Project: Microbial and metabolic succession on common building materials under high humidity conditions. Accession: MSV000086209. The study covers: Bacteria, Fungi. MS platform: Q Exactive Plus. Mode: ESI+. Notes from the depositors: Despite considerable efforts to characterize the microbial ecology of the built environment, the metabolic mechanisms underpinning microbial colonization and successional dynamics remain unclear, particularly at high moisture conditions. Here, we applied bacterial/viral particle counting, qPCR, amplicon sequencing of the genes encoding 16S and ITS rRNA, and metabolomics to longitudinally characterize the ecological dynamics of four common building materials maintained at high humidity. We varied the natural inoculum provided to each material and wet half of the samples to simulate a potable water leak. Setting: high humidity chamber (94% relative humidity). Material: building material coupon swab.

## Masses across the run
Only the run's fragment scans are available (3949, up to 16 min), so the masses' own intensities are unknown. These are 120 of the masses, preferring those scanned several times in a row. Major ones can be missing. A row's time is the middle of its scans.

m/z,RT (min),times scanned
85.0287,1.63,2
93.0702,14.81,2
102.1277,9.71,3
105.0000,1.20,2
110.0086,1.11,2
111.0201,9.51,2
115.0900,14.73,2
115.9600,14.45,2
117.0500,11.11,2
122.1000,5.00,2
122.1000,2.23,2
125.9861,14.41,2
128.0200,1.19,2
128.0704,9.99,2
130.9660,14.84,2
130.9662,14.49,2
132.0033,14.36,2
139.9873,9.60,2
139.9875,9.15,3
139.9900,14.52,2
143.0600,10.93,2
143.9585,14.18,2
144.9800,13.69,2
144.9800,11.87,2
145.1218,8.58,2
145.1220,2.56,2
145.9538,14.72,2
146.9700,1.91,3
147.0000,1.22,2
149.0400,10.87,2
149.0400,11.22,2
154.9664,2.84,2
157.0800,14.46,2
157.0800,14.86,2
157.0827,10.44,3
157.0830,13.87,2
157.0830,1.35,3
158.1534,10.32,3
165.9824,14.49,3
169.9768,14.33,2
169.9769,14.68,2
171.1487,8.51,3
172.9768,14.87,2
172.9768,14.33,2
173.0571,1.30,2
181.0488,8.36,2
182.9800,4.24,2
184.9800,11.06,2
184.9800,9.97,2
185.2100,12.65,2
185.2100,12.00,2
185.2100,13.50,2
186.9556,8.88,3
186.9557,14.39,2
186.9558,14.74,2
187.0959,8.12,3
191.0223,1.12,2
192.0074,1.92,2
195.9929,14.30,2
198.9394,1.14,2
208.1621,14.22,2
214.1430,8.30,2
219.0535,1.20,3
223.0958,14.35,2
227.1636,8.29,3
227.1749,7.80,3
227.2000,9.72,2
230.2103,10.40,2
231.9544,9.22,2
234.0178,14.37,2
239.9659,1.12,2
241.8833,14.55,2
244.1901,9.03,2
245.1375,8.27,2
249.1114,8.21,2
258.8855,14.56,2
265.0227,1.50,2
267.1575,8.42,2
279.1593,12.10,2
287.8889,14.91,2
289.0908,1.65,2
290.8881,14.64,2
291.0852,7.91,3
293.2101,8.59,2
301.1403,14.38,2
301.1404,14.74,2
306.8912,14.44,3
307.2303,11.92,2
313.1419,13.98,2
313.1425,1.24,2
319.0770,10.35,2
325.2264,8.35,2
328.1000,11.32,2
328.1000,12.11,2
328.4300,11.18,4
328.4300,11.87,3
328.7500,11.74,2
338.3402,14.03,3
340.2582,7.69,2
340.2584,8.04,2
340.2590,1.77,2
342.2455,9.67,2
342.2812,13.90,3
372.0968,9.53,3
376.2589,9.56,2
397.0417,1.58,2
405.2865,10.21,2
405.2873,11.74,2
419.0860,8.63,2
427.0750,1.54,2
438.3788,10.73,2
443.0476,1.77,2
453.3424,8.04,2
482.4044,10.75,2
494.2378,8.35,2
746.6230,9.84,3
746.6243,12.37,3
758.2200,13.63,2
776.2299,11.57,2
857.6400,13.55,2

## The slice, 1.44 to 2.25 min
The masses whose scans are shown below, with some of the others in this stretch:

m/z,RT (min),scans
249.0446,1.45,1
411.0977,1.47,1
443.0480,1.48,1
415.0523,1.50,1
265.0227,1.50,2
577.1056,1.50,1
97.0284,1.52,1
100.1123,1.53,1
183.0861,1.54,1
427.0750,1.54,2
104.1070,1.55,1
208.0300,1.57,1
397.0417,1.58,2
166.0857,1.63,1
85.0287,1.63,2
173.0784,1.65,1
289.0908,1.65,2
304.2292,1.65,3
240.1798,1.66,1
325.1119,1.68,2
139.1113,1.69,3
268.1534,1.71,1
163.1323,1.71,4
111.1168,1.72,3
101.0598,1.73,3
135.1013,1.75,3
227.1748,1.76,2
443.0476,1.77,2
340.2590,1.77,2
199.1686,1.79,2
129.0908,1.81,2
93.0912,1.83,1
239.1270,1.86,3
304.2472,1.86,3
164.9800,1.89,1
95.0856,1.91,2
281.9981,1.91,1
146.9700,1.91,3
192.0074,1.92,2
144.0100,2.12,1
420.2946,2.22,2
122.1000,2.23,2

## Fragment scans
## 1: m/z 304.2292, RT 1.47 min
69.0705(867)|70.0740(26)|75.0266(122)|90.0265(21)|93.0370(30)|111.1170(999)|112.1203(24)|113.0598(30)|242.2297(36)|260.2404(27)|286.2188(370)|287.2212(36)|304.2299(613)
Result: Losses from the precursor: H2O to 286.2188. Tentative formulas, best first: C16H34NO2S+, score 0.65. The first would be C16H33NO2S as [M+H]+. Assuming C16H34NO2S+: fragments: 286.2188 C16H32NOS+, 111.1170 C8H15+, 75.0266 C3H7S+, 69.0705 C5H9+.

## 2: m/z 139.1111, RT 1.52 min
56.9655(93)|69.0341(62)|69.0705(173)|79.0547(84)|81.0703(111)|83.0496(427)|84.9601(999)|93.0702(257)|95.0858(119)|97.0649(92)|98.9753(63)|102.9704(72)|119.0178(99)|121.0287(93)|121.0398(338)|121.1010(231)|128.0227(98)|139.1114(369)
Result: Ion formula probably C9H15O+.

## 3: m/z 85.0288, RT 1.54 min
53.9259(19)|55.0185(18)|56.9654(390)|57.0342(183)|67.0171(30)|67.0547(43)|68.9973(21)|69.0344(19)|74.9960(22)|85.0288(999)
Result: The ion is C4H5O2+. A better scan would help confirm this.

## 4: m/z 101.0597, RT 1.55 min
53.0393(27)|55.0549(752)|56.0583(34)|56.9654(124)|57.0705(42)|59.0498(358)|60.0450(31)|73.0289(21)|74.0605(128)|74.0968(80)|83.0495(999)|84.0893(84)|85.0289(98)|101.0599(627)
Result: The ion is C5H9O2+. Possibly formed in the source. Estimated probability 1.00.
Peak formulas, by exact mass: 55.0549 = C4H7+ (loss of CH2O2) | 57.0705 = C4H9+ (loss of CO2) | 59.0498 = C3H7O+ (loss of C2H2O) | 83.0495 = C5H7O+ (loss of H2O) | 85.0289 = C4H5O2+ (loss of CH4) | 101.0599 = precursor

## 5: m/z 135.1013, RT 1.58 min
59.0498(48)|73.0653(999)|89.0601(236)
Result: [M+H]+ of C6H14O3, probably 2-(2-Ethoxyethoxy)ethanol, CCOCCOCCO. Estimated probability 0.80.
Peak formulas, by exact mass: 59.0498 = C3H7O+ (loss of C3H8O2) | 73.0653 = C4H9O+ from *CCOCC | 89.0601 = C4H9O2+ (loss of C2H6O)
Candidates for C6H14O3 [M+H]+, with the chance of each: 0.80 2-(2-Ethoxyethoxy)ethanol, CCOCCOCCO | 0.20 none of these

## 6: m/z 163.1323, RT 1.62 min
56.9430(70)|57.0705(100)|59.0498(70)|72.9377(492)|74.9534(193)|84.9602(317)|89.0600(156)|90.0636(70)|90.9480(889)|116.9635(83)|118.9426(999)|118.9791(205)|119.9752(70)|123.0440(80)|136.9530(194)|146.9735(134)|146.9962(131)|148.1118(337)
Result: C8H19O3+; most likely C8H18O3 as [M+H]+. No structure assigned. Some main peaks are unassigned, so the spectrum may be mixed.

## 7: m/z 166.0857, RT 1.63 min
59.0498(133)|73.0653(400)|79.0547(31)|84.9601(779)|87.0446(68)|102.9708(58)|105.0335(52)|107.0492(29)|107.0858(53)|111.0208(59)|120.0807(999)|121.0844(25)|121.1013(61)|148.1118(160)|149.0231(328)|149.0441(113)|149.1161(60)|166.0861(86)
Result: [M+H]+ of C9H11NO2, probably Phenylalanine, NC(Cc1ccccc1)C(=O)O. Estimated probability 0.85.
Peak formulas, by exact mass: 59.0498 = C3H7O+ | 73.0653 = C4H9O+ (loss of C5H3NO) | 87.0446 = C4H7O2+ (loss of C5H5N) | 105.0335 = C7H5O+ (loss of C2H7NO) | 107.0858 = C8H11+ (loss of CHNO2) | 120.0807 = C8H10N+ phenylalanine immonium | 166.0861 = precursor
Candidates for C9H11NO2 [M+H]+, with the chance of each: 0.85 Phenylalanine, NC(Cc1ccccc1)C(=O)O | 0.15 none of these

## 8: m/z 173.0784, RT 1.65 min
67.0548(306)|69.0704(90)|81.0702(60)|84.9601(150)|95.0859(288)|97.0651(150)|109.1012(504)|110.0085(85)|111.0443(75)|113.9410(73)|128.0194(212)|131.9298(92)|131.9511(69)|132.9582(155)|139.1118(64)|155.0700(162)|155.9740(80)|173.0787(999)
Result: C6H14NaO4+; most likely C6H14O4 as [M+Na]+. No structure assigned.

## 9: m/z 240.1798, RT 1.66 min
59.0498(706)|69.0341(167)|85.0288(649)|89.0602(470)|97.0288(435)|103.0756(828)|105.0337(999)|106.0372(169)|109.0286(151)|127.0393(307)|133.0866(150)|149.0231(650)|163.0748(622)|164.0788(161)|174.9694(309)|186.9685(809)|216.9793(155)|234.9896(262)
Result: The ion is C10H26NO5+.

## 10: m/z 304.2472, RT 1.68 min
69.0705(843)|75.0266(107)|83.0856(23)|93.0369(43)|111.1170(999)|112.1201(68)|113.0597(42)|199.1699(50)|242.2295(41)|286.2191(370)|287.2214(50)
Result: [M+NH4]+ of C16H30O4, probably 2,2,4-Trimethyl-1,3-pentadienol diisobutyrate, CC(C)C(=O)OCC(C)(C)C(OC(=O)C(C)C)C(C)C. Estimated probability 0.88. Class: Carboxylic acids and derivatives.
Peak formulas, by exact mass: 69.0705 = C5H9+ | 111.1170 = C8H15+ | 113.0597 = C6H9O2+ | 199.1699 = C12H23O2+
Candidates for C16H30O4 [M+NH4]+, with the chance of each: 0.88 2,2,4-Trimethyl-1,3-pentadienol diisobutyrate, CC(C)C(=O)OCC(C)(C)C(OC(=O)C(C)C)C(C)C | 0.12 none of these

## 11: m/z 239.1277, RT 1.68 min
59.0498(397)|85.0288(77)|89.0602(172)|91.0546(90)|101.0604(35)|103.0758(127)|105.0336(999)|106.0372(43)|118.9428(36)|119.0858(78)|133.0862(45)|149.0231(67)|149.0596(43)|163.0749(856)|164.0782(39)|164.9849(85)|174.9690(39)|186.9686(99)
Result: C13H19O4+; most likely C13H18O4 as [M+H]+. No structure assigned. Estimated probability 0.96.
Peak formulas, by exact mass: 59.0498 = C3H7O+ | 85.0288 = C4H5O2+ | 89.0602 = C4H9O2+ | 91.0546 = C7H7+ | 103.0758 = C5H11O2+ | 105.0336 = C7H5O+ | 119.0858 = C9H11+ | 133.0862 = C6H13O3+ | 149.0596 = C9H9O2+ (loss of C4H10O2) | 163.0749 = C10H11O2+ (loss of C3H8O2)
Candidates for C13H18O4 [M+H]+, with the chance of each: 0.14 2-[2-(2-methoxyethoxy)ethoxy]-1-phenylethanone, COCCOCCOCC(=O)c1ccccc1 | 0.09 1-(2-hydroxypropoxy)propan-2-yl benzoate, CC(O)COCC(C)OC(=O)c1ccccc1 | 0.77 none of these

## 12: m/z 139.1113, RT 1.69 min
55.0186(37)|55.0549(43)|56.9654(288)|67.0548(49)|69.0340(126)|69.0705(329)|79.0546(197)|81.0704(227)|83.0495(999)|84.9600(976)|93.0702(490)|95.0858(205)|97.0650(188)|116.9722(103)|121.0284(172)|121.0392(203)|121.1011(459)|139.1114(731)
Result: The ion is C9H15O+. Estimated probability 1.00.
Peak formulas, by exact mass: 55.0549 = C4H7+ (loss of C5H8O) | 67.0548 = C5H7+ (loss of C4H8O) | 69.0340 = C4H5O+ (loss of C5H10) | 69.0705 = C5H9+ (loss of C4H6O) | 79.0546 = C6H7+ (loss of C3H8O) | 81.0704 = C6H9+ (loss of C3H6O) | 83.0495 = C5H7O+ (loss of C4H8) | 93.0702 = C7H9+ (loss of C2H6O) | 95.0858 = C7H11+ (loss of C2H4O) | 97.0650 = C6H9O+ (loss of C3H6) | 121.1011 = C9H13+ (loss of H2O) | 139.1114 = precursor
Candidates for C9H14O [M+H]+, with the chance of each: 0.14 Trans,cis-2,6-Nonadienal, CCC=CCCC=CC=O | 0.05 7-methyloct-6-en-1-yn-3-ol, C#CC(O)CCC=C(C)C | 0.05 CC(C)C1C=CC(=O)CC1 | 0.76 none of these

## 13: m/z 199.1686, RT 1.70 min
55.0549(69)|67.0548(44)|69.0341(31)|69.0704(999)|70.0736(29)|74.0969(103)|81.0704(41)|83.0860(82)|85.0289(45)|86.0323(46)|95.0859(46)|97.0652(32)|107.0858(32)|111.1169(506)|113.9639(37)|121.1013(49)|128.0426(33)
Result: The ion is C12H23O2+. Estimated probability 1.00.
Peak formulas, by exact mass: 55.0549 = C4H7+ | 67.0548 = C5H7+ | 69.0704 = C5H9+ | 81.0704 = C6H9+ | 83.0860 = C6H11+ | 85.0289 = C4H5O2+ | 95.0859 = C7H11+ | 111.1169 = C8H15+ (loss of C4H8O2) | 121.1013 = C9H13+

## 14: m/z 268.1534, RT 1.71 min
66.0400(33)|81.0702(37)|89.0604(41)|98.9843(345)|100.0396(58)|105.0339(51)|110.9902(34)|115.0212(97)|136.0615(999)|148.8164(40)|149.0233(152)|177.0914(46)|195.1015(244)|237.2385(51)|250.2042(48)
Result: Ion formula probably C14H22NO4+. A better scan would help confirm this. Estimated probability 0.81.
Peak formulas, by exact mass: 105.0339 = C7H5O+ | 177.0914 = C11H13O2+ (loss of C3H9NO2) | 195.1015 = C11H15O3+ (loss of C3H7NO)

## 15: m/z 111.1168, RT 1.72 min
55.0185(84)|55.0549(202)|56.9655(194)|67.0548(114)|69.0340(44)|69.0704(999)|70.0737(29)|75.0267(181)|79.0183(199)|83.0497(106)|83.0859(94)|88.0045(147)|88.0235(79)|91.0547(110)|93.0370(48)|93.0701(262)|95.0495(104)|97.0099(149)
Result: The ion is C8H15+.

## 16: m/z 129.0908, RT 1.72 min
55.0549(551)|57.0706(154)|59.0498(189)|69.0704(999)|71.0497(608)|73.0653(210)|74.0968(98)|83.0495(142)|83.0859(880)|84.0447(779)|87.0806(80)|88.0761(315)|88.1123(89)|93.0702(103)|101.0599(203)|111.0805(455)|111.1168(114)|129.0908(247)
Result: C7H13O2+; most likely C7H12O2 as [M+H]+. No structure assigned. Estimated probability 0.92.
Peak formulas, by exact mass: 55.0549 = C4H7+ (loss of C3H6O2) | 57.0706 = C4H9+ (loss of C3H4O2) | 59.0498 = C3H7O+ (loss of C4H6O) | 69.0704 = C5H9+ (loss of C2H4O2) | 71.0497 = C4H7O+ (loss of C3H6O) | 73.0653 = C4H9O+ (loss of C3H4O) | 83.0495 = C5H7O+ (loss of C2H6O) | 83.0859 = C6H11+ (loss of CH2O2) | 87.0806 = C5H11O+ (loss of C2H2O) | 93.0702 = C7H9+ (loss of 2 H2O) | 101.0599 = C5H9O2+ (loss of C2H4) | 111.0805 = C7H11O+ (loss of H2O) | 129.0908 = precursor

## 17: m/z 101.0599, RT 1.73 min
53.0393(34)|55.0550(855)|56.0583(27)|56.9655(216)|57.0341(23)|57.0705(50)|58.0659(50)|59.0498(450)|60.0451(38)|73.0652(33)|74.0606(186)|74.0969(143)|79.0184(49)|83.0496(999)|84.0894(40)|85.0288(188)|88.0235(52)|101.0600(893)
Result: C5H9O2+; most likely C5H8O2 as [M+H]+. No structure assigned. Estimated probability 0.99.
Peak formulas, by exact mass: 55.0550 = C4H7+ (loss of CH2O2) | 57.0705 = C4H9+ (loss of CO2) | 59.0498 = C3H7O+ (loss of C2H2O) | 83.0496 = C5H7O+ (loss of H2O) | 85.0288 = C4H5O2+ (loss of CH4) | 101.0600 = precursor
Candidates for C5H8O2 [M+H]+, with the chance of each: 0.19 Acetylacetone, CC(=O)CC(C)=O | 0.10 4-Oxopentanal, CC(=O)CCC=O | 0.09 Glutaraldehyde, O=CCCCC=O | 0.62 none of these

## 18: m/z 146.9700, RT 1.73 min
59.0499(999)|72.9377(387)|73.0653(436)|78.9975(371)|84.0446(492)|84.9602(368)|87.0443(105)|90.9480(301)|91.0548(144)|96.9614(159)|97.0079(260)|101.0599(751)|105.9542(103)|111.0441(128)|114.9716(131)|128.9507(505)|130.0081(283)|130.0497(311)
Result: Not annotated.

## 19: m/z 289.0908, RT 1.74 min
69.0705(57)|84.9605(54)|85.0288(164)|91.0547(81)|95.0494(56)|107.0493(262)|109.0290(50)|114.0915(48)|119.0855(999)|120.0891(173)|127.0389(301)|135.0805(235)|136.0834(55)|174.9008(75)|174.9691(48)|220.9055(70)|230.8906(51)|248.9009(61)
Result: The ion is C12H17O8+. Estimated probability 0.98.
Peak formulas, by exact mass: 69.0705 = C5H9+ | 85.0288 = C4H5O2+ | 91.0547 = C7H7+ | 95.0494 = C6H7O+ | 107.0493 = C7H7O+ | 109.0290 = C6H5O2+ | 119.0855 = C9H11+ | 127.0389 = C6H7O3+ | 135.0805 = C9H11O+

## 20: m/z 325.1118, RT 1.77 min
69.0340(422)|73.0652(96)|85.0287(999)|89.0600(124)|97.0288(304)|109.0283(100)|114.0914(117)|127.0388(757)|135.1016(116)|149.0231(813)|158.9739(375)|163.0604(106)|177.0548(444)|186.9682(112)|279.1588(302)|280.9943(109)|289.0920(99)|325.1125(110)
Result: C12H21O10+; most likely C12H20O10 as [M+H]+. No structure assigned. Estimated probability 0.84.
Peak formulas, by exact mass: 69.0340 = C4H5O+ | 73.0652 = C4H9O+ | 85.0287 = C4H5O2+ | 89.0600 = C4H9O2+ | 97.0288 = C5H5O2+ | 109.0283 = C6H5O2+ | 127.0388 = C6H7O3+ | 135.1016 = C6H15O3+ | 149.0231 = C8H5O3+ | 163.0604 = C6H11O5+ | 177.0548 = C10H9O3+ | 289.0920 = C12H17O8+ (loss of 2 H2O) | 325.1125 = precursor
Candidates for C12H20O10 [M+H]+, with the chance of each: 0.15 OCC1OC(OC2(CO)OC3COC2C3O)C(O)C(O)C1O | 0.04 bis-fructose 2',1:2,1'-dianhydride, OCC1OC2(COC3(CO2)OC(CO)C(O)C3O)C(O)C1O | 0.03 OC1C2COC3OC(COC(O2)C(O)C1O)C(O)C(O)C3O | 0.03 OCC1OC2OC3C(OC(CO)C(O)C3O)OC2C(O)C1O | 0.75 none of these

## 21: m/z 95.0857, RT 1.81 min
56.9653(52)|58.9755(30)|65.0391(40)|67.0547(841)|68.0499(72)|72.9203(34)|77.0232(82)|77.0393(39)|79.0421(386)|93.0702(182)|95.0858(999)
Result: The ion is C7H11+. Estimated probability 0.99.
Peak formulas, by exact mass: 65.0391 = C5H5+ (loss of C2H6) | 67.0547 = C5H7+ (loss of C2H4) | 95.0858 = precursor

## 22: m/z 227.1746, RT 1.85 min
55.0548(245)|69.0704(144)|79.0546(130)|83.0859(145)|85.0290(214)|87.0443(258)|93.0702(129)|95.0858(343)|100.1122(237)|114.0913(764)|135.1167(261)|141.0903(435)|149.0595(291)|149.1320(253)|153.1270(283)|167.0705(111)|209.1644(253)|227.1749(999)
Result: The ion is C12H23N2O2+. Estimated probability 0.99.
Peak formulas, by exact mass: 55.0548 = C4H7+ | 69.0704 = C5H9+ | 79.0546 = C6H7+ | 83.0859 = C6H11+ | 85.0290 = C4H5O2+ | 87.0443 = C4H7O2+ | 93.0702 = C7H9+ | 95.0858 = C7H11+ | 100.1122 = C6H14N+ | 114.0913 = C6H12NO+ | 135.1167 = C10H15+ (loss of C2H8N2O2) | 141.0903 = C8H13O2+ (loss of C4H10N2) | 149.1320 = C11H17+ (loss of CH6N2O2) | 153.1270 = C10H17O+ (loss of C2H6N2O) | 209.1644 = C12H21N2O+ (loss of H2O) | 227.1749 = precursor

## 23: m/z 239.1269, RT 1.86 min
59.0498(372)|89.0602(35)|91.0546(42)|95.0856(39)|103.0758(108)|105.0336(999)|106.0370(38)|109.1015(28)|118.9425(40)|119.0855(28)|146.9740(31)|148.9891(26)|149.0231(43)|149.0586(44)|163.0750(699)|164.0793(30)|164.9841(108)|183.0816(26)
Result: C13H19O4+; most likely C13H18O4 as [M+H]+. No structure assigned. Estimated probability 0.98.
Peak formulas, by exact mass: 59.0498 = C3H7O+ | 91.0546 = C7H7+ | 103.0758 = C5H11O2+ | 105.0336 = C7H5O+ | 149.0586 = C9H9O2+ (loss of C4H10O2) | 163.0750 = C10H11O2+ (loss of C3H8O2)
Candidates for C13H18O4 [M+H]+, with the chance of each: 0.14 2-[2-(2-methoxyethoxy)ethoxy]-1-phenylethanone, COCCOCCOCC(=O)c1ccccc1 | 0.09 1-(2-hydroxypropoxy)propan-2-yl benzoate, CC(O)COCC(C)OC(=O)c1ccccc1 | 0.77 none of these

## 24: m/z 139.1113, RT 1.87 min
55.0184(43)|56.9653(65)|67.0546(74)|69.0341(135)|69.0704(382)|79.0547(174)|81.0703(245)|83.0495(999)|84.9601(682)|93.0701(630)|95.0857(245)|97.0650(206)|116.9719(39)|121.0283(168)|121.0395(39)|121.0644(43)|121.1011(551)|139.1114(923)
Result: The ion is C9H15O+. Estimated probability 1.00.
Peak formulas, by exact mass: 55.0184 = C3H3O+ (loss of C6H12) | 67.0546 = C5H7+ (loss of C4H8O) | 69.0341 = C4H5O+ (loss of C5H10) | 69.0704 = C5H9+ (loss of C4H6O) | 79.0547 = C6H7+ (loss of C3H8O) | 81.0703 = C6H9+ (loss of C3H6O) | 83.0495 = C5H7O+ (loss of C4H8) | 93.0701 = C7H9+ (loss of C2H6O) | 95.0857 = C7H11+ (loss of C2H4O) | 97.0650 = C6H9O+ (loss of C3H6) | 121.1011 = C9H13+ (loss of H2O) | 139.1114 = precursor
Candidates for C9H14O [M+H]+, with the chance of each: 0.14 Trans,cis-2,6-Nonadienal, CCC=CCCC=CC=O | 0.05 7-methyloct-6-en-1-yn-3-ol, C#CC(O)CCC=C(C)C | 0.05 CC(C)C1C=CC(=O)CC1 | 0.76 none of these

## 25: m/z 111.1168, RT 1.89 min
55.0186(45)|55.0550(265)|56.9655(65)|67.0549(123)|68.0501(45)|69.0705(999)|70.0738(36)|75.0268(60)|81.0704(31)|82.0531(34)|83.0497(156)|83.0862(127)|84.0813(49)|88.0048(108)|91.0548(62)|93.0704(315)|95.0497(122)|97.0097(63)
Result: The ion is C8H15+. Estimated probability 1.00.
Peak formulas, by exact mass: 55.0550 = C4H7+ (loss of C4H8) | 67.0549 = C5H7+ (loss of C3H8) | 69.0705 = C5H9+ (loss of C3H6) | 83.0862 = C6H11+ (loss of C2H4)

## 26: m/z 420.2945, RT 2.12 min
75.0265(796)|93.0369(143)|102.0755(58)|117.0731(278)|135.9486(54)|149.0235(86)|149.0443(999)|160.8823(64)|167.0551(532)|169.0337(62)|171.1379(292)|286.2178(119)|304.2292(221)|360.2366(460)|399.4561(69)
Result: Tentative formulas, best first: C22H46NO2S2+, score 0.62. The first would be C22H45NO2S2 as [M+H]+. Assuming C22H46NO2S2+: assigned product ions: 360.2366 C19H38NOS2+, 304.2292 C16H34NO2S+, 286.2178 C16H32NOS+, 171.1379 C10H19O2+, 167.0551 C6H15OS2+, 149.0443 C6H13S2+, 117.0731 C6H13S+, 93.0369 C3H9OS+, 75.0265 C3H7S+.

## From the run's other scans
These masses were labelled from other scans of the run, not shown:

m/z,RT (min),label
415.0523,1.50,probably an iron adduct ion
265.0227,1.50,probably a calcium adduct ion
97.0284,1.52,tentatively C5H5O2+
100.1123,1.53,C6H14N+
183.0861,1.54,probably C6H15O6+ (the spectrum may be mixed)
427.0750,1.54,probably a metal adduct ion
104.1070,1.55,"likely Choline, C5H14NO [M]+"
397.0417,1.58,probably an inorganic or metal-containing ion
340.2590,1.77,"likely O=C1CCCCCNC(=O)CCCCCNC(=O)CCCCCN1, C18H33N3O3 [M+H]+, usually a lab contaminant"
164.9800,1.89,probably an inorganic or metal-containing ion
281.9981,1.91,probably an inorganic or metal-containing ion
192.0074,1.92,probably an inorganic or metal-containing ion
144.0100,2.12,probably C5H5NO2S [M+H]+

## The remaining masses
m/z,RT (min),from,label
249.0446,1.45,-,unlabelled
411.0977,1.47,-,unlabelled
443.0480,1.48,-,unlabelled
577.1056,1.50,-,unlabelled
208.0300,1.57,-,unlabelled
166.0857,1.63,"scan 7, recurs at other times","likely Phenylalanine, C9H11NO2 [M+H]+ (perhaps background, or a peak's tail)"
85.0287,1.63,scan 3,probably C4H5O2+
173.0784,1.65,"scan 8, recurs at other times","probably C6H14O4 [M+Na]+ (perhaps background, or a peak's tail)"
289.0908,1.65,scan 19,C12H17O8+
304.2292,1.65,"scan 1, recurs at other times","unlabelled (perhaps background, or a peak's tail)"
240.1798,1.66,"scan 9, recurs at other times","probably C10H26NO5+ (perhaps background, or a peak's tail)"
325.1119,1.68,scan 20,probably C12H20O10 [M+H]+
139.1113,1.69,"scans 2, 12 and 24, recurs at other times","tentatively C9H15O+ (perhaps background, or a peak's tail)"
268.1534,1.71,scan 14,tentatively C14H22NO4+
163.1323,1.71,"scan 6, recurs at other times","probably C8H18O3 [M+H]+ (the spectrum may be mixed) (perhaps background, or a peak's tail)"
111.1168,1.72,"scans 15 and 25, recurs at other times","probably C8H15+ (perhaps background, or a peak's tail)"
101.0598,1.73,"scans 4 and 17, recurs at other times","probably C5H8O2 [M+H]+ (perhaps background, or a peak's tail)"
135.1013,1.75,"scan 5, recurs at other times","likely 2-(2-Ethoxyethoxy)ethanol, C6H14O3 [M+H]+, usually a lab contaminant (perhaps background, or a peak's tail)"
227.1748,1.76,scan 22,C12H23N2O2+
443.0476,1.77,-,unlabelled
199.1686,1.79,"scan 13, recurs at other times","C12H23O2+ (perhaps background, or a peak's tail)"
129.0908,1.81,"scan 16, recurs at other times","probably C7H12O2 [M+H]+ (perhaps background, or a peak's tail)"
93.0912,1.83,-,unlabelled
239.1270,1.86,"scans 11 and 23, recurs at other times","probably C13H18O4 [M+H]+ (perhaps background, or a peak's tail)"
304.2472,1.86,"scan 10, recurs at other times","likely 2,2,4-Trimethyl-1,3-pentadienol diisobutyrate, C16H30O4 [M+NH4]+, usually a lab contaminant (perhaps background, or a peak's tail)"
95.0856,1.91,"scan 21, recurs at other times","C7H11+ (perhaps background, or a peak's tail)"
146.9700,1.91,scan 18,unlabelled
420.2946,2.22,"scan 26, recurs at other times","unlabelled (perhaps background, or a peak's tail)"
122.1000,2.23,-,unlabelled